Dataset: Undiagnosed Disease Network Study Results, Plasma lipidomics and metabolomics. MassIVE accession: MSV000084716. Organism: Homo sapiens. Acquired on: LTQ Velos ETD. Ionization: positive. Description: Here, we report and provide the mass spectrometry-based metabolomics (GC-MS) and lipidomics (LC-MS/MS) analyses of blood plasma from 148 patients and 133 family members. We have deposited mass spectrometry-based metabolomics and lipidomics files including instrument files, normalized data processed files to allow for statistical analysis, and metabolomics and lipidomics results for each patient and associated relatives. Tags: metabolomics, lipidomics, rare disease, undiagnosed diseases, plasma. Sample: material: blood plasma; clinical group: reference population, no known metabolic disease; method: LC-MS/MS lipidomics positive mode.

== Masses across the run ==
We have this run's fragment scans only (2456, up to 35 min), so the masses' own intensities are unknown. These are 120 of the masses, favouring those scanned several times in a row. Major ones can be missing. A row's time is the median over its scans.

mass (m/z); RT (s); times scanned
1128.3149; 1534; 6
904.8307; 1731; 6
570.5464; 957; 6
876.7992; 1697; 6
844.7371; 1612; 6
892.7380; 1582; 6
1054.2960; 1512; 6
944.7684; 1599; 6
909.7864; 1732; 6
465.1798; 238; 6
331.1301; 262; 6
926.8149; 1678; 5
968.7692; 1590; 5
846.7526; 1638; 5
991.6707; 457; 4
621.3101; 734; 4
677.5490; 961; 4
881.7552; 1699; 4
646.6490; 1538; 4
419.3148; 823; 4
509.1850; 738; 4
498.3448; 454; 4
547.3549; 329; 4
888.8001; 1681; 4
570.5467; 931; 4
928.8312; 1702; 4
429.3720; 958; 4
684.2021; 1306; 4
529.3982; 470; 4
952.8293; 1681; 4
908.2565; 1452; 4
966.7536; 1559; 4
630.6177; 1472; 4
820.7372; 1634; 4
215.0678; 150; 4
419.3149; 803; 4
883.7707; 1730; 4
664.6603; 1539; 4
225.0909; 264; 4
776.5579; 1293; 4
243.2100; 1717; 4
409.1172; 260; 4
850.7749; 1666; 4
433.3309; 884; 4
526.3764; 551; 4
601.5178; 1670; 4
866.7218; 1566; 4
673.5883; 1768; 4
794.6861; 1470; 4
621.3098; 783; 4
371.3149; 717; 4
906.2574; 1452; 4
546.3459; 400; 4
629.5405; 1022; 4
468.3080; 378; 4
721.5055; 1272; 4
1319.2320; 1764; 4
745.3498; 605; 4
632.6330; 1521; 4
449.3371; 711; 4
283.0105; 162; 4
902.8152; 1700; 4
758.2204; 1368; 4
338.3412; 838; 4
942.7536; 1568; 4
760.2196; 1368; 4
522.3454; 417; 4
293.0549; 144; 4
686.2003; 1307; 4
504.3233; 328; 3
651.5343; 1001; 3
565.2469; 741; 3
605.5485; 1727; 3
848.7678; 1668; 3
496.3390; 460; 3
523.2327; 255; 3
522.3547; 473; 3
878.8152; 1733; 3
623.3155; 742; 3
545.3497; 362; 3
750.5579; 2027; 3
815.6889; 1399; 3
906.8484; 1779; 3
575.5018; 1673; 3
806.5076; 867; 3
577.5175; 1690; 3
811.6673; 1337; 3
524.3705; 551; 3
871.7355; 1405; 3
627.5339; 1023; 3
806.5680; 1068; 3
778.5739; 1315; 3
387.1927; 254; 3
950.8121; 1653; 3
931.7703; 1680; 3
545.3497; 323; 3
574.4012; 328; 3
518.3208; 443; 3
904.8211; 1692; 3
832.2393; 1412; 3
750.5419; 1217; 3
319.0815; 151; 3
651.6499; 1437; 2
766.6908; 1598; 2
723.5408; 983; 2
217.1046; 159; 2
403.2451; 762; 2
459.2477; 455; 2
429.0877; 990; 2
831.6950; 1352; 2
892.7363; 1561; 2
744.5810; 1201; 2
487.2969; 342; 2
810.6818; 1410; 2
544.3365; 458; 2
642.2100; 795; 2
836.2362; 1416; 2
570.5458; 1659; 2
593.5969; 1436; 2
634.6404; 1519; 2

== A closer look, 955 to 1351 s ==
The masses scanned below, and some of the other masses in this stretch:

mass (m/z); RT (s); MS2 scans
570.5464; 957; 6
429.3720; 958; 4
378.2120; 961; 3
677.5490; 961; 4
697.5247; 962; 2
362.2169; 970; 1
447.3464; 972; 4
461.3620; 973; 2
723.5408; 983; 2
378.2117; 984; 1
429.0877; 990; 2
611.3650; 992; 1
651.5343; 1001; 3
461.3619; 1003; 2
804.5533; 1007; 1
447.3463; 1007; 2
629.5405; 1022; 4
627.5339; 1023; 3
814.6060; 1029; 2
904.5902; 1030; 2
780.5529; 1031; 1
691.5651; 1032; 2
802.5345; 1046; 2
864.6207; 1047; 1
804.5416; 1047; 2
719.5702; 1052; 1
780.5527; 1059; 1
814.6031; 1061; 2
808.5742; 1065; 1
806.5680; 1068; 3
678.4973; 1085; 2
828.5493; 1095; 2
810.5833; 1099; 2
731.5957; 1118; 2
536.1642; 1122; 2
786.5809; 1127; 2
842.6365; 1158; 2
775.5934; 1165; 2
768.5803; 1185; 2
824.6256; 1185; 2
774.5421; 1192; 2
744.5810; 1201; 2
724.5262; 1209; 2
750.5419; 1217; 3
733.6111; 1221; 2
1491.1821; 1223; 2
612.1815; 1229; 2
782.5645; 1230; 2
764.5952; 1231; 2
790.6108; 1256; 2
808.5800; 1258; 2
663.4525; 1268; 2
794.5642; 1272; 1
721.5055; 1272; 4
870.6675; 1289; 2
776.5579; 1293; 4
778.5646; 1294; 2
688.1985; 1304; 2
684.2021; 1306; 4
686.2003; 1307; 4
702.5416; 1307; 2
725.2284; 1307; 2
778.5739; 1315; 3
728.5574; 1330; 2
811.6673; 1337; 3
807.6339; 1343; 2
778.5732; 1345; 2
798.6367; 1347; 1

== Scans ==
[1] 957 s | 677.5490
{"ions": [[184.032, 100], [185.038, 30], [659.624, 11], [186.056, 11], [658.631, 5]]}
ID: Ion formula probably C37H76N2O6P+. The selected precursor is its M+2 isotope peak. (p = 0.75)

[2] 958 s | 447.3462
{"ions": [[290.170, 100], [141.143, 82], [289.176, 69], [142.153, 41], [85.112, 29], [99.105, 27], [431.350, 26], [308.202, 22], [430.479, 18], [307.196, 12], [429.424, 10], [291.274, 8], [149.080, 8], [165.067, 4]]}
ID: Ion formula probably C28H47O4+. Much of the strong signal is not assigned to this ion.

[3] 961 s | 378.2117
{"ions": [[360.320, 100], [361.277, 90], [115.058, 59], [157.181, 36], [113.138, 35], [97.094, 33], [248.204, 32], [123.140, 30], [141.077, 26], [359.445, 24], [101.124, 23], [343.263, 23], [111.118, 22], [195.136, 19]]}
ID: Ion formula probably C17H32NO8+. This scan alone may not settle the call.

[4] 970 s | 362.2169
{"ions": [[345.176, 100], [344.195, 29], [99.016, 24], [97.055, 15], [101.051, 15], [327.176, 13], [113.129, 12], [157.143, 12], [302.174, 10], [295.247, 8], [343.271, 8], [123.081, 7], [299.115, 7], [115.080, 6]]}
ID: Composition C17H32NO7+; not identified further. This scan alone may not settle the call.

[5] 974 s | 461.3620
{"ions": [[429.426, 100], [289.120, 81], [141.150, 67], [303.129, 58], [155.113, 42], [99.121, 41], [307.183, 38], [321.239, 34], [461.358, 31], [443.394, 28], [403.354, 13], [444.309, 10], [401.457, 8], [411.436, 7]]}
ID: Ion formula probably C29H49O4+. This scan alone may not settle the call. Much of the strong signal is not assigned to this ion.

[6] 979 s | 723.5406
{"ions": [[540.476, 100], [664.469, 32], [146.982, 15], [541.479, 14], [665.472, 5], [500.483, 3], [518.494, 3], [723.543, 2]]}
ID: A weak lead: SM 34:2;O2, C39H77N2O6P, [M+Na]+. (p = 0.53).
Peaks: 723.543 = C39H77N2NaO6P+ precursor | 664.469 = C36H68NNaO6P+ | 146.982 = C2H5NaO4P+

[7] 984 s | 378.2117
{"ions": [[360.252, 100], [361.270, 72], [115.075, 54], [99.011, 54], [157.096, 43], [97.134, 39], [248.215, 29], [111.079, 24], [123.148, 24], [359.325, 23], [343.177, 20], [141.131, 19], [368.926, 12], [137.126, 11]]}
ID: Ion formula probably C17H32NO8+. This scan alone may not settle the call.

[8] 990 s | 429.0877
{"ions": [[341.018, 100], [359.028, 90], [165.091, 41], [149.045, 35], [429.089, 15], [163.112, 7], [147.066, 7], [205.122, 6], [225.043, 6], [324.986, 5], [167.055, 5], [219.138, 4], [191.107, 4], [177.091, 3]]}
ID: Reads as siloxane background ion. (p = 0.95)

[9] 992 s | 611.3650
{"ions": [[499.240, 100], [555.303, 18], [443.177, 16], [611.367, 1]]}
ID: Ion formula probably C40H52O3P+. (p = 0.66). Likely class: Benzene and substituted derivatives.
Chance of each structure for C40H51O3P [M+H]+: CC(C)(C)c1ccc(OP(Oc2ccc(-c3ccccc3)cc2)Oc2ccc(C(C)(C)C)cc2C(C)(C)C)c(C(C)(C)C)c1 (in silico) (0.10) | none of these (0.90)
Peaks: 611.367 = C40H52O3P+ precursor | 555.303 = C36H44O3P+ | 499.240 = C32H36O3P+ | 443.177 = C28H28O3P+

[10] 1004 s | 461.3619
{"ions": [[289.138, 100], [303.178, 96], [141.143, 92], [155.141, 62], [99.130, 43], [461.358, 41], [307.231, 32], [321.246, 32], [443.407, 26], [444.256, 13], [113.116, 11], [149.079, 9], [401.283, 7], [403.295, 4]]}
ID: Ion formula probably C29H49O4+. This scan alone may not settle the call. Much of the strong signal is not assigned to this ion.

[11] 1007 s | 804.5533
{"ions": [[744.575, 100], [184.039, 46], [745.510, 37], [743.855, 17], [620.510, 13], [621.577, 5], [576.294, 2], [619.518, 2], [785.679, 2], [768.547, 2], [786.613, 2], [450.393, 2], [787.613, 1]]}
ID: Ion formula probably C46H79NO8P+. This scan alone may not settle the call.

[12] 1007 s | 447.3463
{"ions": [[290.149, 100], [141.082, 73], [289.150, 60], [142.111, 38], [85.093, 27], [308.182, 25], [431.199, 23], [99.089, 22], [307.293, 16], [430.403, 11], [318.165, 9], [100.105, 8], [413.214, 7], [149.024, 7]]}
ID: Ion formula probably C28H47O4+. This scan alone may not settle the call. Much of the strong signal is not assigned to this ion.

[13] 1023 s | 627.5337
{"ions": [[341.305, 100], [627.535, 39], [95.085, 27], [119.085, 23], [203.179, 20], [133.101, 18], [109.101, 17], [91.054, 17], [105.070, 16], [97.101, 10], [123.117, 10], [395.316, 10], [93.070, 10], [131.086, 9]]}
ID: Ion formula probably C41H71O4+.
Peaks: 627.535 = C41H71O4+ precursor | 395.316 = C24H43O4+ | 341.305 = C21H41O3+ | 203.179 = C15H23+ | 133.101 = C10H13+ | 131.086 = C10H11+ | 123.117 = C9H15+ | 119.085 = C9H11+ | 109.101 = C8H13+ | 105.070 = C8H9+ | 97.101 = C7H13+ | 95.085 = C7H11+ | 93.070 = C7H9+ | 91.054 = C7H7+

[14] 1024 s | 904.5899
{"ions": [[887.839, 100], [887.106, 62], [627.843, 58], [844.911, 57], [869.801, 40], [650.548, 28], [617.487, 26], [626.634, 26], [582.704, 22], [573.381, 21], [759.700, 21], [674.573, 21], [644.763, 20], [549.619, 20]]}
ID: Ion formula probably C47H87NO13P+. Much of the strong signal is not assigned to this ion.

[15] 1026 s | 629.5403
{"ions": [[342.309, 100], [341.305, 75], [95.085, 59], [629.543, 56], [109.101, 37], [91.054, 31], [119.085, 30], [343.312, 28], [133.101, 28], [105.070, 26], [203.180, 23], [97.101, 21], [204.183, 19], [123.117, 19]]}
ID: Ion formula probably C41H71O4+. (p = 0.84) Likely class: Glycerolipids. The selected precursor is its M+2 isotope peak.

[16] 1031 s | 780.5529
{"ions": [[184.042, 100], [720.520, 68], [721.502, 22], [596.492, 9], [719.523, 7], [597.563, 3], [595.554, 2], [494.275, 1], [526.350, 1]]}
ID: Composition C44H79NO8P+; not identified further. This scan alone may not settle the call.

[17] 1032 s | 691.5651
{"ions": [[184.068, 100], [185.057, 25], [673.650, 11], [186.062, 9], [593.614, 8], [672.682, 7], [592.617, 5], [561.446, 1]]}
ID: Reads as inorganic or metal-containing ion. This scan alone may not settle the call. (p = 0.74)

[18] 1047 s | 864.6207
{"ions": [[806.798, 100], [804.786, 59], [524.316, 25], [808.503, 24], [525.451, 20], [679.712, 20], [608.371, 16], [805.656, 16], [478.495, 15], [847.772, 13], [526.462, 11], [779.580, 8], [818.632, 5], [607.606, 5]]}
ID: Ion formula probably C46H90NO11S+. This scan alone may not settle the call. Much of the strong signal is not assigned to this ion.

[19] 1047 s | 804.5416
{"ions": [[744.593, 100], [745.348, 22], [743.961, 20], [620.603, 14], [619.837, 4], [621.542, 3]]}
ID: Composition C44H78NNaO8P+; not identified further. The selected precursor is its M+2 isotope peak.

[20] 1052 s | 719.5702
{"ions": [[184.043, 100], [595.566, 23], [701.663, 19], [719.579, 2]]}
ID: C39H80N2O7P+; most likely C39H79N2O7P as [M+H]+. No structure assigned. This scan alone may not settle the call. (p = 0.75)

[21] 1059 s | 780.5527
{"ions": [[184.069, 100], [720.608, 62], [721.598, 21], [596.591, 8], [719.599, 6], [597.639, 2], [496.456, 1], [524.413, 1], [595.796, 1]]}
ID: Ion formula probably C44H79NO8P+. Much of the strong signal is not assigned to this ion.

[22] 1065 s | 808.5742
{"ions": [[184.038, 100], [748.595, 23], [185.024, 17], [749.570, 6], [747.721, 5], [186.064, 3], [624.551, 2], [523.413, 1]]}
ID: Ion formula probably C46H81NO8P+. The selected precursor is its M+2 isotope peak.

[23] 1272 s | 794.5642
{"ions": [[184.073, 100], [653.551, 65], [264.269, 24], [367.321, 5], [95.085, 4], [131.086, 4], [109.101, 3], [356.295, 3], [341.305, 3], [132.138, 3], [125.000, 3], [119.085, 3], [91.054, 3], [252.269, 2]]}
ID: Composition C45H81NO8P+; not identified further. (p = 0.99). Likely class: Glycerophospholipids.
Peaks: 653.551 = C43H73O4+ | 367.321 = C23H43O3+ | 264.269 = C18H34N+ | 184.073 = C5H15NO4P+ | 95.085 = C7H11+

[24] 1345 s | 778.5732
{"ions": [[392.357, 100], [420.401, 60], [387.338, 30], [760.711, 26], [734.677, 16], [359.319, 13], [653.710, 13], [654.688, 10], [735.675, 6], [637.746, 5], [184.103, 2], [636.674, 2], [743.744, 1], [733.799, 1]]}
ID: Ion formula probably C45H81NO7P+.
Peaks: 359.319 = C24H41NO+•

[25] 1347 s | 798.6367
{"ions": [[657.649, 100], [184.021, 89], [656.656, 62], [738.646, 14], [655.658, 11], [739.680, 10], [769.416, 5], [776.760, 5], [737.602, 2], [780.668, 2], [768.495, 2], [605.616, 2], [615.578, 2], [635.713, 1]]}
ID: Ion formula probably C46H89NO7P+. This scan alone may not settle the call.

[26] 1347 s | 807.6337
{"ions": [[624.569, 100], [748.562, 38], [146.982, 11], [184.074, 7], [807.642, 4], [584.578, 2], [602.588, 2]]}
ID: A weak lead: SM 40:2;O2, C45H89N2O6P, [M+Na]+. (p = 0.51).
Peaks: 807.642 = C45H89N2NaO6P+ precursor | 748.562 = C42H80NNaO6P+ | 146.982 = C2H5NaO4P+

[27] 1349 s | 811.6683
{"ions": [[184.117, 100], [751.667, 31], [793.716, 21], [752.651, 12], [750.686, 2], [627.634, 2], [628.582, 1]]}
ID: Ion formula probably C47H92N2O6P+. This scan alone may not settle the call. Much of the strong signal is not assigned to this ion.

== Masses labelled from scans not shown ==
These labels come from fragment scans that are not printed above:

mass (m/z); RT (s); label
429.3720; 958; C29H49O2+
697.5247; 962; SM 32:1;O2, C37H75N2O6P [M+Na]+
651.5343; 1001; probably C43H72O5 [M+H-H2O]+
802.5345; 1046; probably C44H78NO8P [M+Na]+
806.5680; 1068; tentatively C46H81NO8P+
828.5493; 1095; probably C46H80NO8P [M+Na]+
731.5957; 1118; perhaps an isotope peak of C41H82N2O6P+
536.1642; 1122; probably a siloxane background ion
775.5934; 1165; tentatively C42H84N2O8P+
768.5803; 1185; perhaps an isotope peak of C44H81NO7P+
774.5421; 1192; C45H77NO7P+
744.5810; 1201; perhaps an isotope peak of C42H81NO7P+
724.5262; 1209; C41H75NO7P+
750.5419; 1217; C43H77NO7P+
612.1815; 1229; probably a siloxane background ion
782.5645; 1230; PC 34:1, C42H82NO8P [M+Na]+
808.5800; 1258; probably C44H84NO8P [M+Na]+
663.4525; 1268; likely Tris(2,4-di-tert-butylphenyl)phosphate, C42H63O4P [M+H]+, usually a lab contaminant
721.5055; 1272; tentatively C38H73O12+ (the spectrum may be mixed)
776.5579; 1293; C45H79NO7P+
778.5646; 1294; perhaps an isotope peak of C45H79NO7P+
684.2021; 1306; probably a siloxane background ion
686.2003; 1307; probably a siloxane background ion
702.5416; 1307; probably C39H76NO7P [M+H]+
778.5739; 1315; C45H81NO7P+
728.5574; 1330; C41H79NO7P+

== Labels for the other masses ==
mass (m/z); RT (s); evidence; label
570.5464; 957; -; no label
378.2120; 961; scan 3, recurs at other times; tentatively C17H32NO8+ (perhaps background, or a peak's tail)
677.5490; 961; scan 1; perhaps an isotope peak of C37H76N2O6P+
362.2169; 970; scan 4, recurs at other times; probably C17H32NO7+ (perhaps background, or a peak's tail)
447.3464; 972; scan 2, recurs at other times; tentatively C28H47O4+ (the spectrum may be mixed) (perhaps background, or a peak's tail)
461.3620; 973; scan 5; tentatively C29H49O4+ (the spectrum may be mixed)
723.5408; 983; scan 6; tentatively SM 34:2;O2, C39H77N2O6P [M+Na]+
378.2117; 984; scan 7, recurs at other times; tentatively C17H32NO8+ (perhaps background, or a peak's tail)
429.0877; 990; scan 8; probably a siloxane background ion
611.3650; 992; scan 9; tentatively C40H52O3P+
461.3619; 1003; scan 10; tentatively C29H49O4+ (the spectrum may be mixed)
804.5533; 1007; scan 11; tentatively C46H79NO8P+
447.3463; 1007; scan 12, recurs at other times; tentatively C28H47O4+ (the spectrum may be mixed) (perhaps background, or a peak's tail)
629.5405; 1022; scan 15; perhaps an isotope peak of C41H71O4+
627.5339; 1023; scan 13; tentatively C41H71O4+
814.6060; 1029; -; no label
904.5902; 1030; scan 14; tentatively C47H87NO13P+ (the spectrum may be mixed)
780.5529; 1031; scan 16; probably C44H79NO8P+
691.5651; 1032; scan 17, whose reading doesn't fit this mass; no label
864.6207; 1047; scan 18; tentatively C46H90NO11S+ (the spectrum may be mixed)
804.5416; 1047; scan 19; perhaps an isotope peak of C44H78NNaO8P+
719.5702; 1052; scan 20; probably C39H79N2O7P [M+H]+
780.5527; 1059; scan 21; tentatively C44H79NO8P+ (the spectrum may be mixed)
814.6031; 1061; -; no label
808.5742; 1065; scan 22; perhaps an isotope peak of C46H81NO8P+
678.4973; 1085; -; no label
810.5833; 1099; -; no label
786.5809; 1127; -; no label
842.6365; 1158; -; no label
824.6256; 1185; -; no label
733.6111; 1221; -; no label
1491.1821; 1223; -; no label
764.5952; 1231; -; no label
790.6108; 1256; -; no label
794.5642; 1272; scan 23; C45H81NO8P+
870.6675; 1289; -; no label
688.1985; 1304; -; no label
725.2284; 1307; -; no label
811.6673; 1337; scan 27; tentatively C47H92N2O6P+ (the spectrum may be mixed)
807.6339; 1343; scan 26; tentatively SM 40:2;O2, C45H89N2O6P [M+Na]+
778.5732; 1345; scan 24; tentatively C45H81NO7P+
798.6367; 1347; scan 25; tentatively C46H89NO7P+